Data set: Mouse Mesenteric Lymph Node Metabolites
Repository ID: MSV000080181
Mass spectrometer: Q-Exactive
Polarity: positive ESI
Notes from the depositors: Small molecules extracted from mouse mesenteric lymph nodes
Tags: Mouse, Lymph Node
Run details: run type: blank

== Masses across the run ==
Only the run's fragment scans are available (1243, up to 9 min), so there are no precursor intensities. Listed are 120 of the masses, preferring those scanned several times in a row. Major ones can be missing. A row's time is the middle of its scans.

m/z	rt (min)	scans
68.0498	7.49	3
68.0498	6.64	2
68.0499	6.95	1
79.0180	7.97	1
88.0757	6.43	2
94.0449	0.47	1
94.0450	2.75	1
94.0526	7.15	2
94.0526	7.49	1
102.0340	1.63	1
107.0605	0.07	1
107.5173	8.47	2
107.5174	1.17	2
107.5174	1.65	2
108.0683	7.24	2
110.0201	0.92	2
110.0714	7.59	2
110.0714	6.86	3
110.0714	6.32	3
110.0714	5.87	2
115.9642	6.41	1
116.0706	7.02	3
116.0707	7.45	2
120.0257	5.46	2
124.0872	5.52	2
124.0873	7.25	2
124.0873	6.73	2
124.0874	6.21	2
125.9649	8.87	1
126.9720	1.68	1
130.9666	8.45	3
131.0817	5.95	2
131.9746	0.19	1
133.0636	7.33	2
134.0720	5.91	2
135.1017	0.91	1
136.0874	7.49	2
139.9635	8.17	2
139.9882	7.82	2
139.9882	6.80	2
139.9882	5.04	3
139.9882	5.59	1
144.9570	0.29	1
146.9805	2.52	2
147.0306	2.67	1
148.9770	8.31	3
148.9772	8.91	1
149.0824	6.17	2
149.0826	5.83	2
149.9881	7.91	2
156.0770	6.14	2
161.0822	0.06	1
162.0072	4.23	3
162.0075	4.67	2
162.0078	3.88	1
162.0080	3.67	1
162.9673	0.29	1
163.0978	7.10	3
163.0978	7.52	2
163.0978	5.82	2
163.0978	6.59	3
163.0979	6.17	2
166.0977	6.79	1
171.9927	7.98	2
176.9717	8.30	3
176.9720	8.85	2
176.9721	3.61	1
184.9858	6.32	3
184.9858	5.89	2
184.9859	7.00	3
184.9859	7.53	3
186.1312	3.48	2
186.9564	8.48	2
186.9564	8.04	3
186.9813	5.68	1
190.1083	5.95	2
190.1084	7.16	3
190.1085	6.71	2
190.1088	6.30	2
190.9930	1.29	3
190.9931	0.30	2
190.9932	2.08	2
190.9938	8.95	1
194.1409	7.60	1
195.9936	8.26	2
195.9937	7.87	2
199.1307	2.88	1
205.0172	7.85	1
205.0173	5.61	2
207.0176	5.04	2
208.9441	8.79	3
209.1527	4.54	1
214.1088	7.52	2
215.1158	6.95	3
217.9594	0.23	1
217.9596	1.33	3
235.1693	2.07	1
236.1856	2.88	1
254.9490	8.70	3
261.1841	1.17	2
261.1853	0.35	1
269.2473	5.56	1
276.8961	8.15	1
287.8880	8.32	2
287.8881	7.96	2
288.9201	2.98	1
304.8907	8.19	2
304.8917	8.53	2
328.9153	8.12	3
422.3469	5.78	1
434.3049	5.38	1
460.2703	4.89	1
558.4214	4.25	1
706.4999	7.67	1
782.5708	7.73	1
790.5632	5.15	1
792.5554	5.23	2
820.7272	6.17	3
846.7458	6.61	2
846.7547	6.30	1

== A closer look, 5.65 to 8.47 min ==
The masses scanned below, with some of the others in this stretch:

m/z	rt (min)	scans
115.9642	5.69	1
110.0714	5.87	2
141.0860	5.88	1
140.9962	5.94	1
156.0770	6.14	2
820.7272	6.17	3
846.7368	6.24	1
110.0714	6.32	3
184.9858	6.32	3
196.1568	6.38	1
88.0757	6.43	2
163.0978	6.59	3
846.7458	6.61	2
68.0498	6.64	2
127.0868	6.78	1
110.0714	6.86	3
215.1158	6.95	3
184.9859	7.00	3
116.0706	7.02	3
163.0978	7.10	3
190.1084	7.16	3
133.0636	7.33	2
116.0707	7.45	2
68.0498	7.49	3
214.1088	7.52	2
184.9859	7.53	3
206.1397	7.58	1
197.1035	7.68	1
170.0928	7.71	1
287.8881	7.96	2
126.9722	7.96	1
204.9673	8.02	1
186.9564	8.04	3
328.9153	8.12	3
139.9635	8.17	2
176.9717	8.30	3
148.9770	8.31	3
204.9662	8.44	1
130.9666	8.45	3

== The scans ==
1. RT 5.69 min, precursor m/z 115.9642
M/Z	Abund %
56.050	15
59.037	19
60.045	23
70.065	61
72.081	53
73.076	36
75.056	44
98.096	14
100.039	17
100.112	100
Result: No confident match or formula.

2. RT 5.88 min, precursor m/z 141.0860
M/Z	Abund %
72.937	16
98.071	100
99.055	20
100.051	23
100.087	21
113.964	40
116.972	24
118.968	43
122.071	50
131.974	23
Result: No annotation.

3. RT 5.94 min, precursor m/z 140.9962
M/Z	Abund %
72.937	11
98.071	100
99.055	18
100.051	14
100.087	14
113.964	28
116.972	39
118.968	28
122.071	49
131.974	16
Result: No confident match or formula.

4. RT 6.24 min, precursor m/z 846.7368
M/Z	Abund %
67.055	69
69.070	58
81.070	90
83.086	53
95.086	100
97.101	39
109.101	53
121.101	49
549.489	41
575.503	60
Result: Low-mass fragments fit 121.101 C9H13+, 109.101 C8H13+, 97.101 C7H13+, 95.086 C7H11+, 83.086 C6H11+, 81.070 C6H9+, 69.070 C5H9+, 67.055 C5H7+.

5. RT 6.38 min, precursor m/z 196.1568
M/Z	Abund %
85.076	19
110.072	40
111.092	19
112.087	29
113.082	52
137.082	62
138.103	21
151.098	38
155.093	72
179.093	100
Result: Ion formula probably C9H18N5+. (p = 0.88).
Annotated peaks:
85.076 C4H9N2+
110.072 C5H8N3+ (loss of C4H10N2)
111.092 C6H11N2+ (loss of C3H7N3)
112.087 C5H10N3+ (loss of C4H8N2)
113.082 C4H9N4+ (loss of C5H9N)
137.082 C6H9N4+ (loss of C3H9N)
138.103 C7H12N3+ (loss of C2H6N2)
151.098 C7H11N4+ (loss of C2H7N)

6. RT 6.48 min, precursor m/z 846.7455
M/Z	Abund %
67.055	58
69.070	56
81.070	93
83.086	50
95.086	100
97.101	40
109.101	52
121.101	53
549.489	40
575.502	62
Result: Low-mass fragments fit 121.101 C9H13+, 109.101 C8H13+, 97.101 C7H13+, 95.086 C7H11+, 83.086 C6H11+, 81.070 C6H9+, 69.070 C5H9+, 67.055 C5H7+.

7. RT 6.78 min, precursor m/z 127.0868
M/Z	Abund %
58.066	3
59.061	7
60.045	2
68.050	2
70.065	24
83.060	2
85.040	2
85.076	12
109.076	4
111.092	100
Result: Ion C6H11N2O+, likely [M+H]+ of C6H10N2O; structure open.

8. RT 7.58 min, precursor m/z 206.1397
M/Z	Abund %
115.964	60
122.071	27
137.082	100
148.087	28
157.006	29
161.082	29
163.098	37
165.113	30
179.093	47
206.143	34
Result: Ion formula probably C10H16N5+. (p = 0.68).
Annotated peaks:
122.071 C6H8N3+ (loss of C4H8N2)
137.082 C6H9N4+ (loss of C4H7N)
148.087 C8H10N3+ (loss of C2H6N2)
161.082 C8H9N4+ (loss of C2H7N)
163.098 C8H11N4+ (loss of C2H5N)
165.113 C8H13N4+ (loss of C2H3N)

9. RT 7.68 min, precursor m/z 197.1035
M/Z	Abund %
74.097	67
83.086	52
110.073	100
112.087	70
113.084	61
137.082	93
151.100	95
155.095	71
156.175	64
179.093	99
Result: Ion formula probably C8H13N4O2+. (p = 0.72).
Annotated peaks:
83.086 C6H11+
112.087 C5H10N3+ (loss of C3H3NO2)
137.082 C6H9N4+ (loss of C2H4O2)
179.093 C8H11N4O+ (loss of H2O)

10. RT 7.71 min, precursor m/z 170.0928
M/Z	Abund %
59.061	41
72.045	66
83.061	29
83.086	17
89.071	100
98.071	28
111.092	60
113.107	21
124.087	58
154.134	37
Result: Ion formula probably C7H12N3O2+. This spectrum alone may not be enough to confirm it. (p = 0.82).
Possible structures (probability):
1-Methyl-L-histidine, Cn1cnc(CC(N)C(=O)O)c1 as [M+H]+: 0.05
3-methylhistidine, C[n+]1c[nH]cc1CC(N)C(=O)O as [M+H]+: 0.04
2-(1H-imidazol-5-ylmethylamino)propanoic acid, CC(NCc1cnc[nH]1)C(=O)O as [M+H]+: 0.03
something else: 0.88
Annotated peaks:
59.061 C2H7N2+
72.045 C3H6NO+ (loss of C4H6N2O)
83.061 C4H7N2+ (loss of C3H5NO2)
83.086 C6H11+ (loss of CHN3O2)
89.071 C3H9N2O+ (loss of C4H3NO)
98.071 C4H8N3+ (loss of C3H4O2)
111.092 C6H11N2+ (loss of CHNO2)
124.087 C6H10N3+ (loss of CH2O2)

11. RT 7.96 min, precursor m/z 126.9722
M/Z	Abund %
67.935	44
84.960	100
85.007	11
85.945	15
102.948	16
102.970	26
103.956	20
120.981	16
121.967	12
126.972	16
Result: Reads as inorganic or metal-containing ion. (p = 0.80)

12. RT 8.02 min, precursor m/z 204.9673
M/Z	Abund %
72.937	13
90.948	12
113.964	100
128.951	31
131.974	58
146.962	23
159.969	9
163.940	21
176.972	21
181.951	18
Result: Reads as inorganic or metal-containing ion. (p = 0.80)

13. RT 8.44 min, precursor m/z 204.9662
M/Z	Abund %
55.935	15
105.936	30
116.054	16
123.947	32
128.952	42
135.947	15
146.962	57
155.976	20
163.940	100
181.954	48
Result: Reads as inorganic or metal-containing ion. (p = 0.80)

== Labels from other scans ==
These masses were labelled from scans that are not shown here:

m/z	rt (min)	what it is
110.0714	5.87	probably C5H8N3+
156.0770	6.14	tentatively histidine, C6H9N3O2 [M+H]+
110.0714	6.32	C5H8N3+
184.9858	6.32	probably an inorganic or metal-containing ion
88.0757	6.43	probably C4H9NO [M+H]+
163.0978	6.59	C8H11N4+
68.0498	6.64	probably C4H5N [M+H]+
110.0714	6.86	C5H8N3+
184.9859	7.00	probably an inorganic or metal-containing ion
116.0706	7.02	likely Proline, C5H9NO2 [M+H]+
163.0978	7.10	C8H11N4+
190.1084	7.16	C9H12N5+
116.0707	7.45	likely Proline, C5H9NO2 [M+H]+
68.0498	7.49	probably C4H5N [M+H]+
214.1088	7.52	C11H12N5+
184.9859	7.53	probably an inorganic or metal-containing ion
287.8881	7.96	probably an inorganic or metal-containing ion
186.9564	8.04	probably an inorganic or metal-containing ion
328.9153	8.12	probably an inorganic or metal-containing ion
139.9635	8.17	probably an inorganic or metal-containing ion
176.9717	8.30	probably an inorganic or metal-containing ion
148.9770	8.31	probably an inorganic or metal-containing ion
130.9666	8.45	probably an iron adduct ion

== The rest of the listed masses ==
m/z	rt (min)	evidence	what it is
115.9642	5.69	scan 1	unknown
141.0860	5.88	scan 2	unknown
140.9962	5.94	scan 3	unknown
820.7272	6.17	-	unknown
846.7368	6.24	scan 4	unknown
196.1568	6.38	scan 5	tentatively C9H18N5+
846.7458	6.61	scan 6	unknown
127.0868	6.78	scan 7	probably C6H10N2O [M+H]+
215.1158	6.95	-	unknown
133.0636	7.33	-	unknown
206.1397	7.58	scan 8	tentatively C10H16N5+
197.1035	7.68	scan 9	tentatively C8H13N4O2+
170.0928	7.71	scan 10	tentatively C7H12N3O2+
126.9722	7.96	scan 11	probably an inorganic or metal-containing ion
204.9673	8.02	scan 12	probably an inorganic or metal-containing ion
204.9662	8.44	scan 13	probably an inorganic or metal-containing ion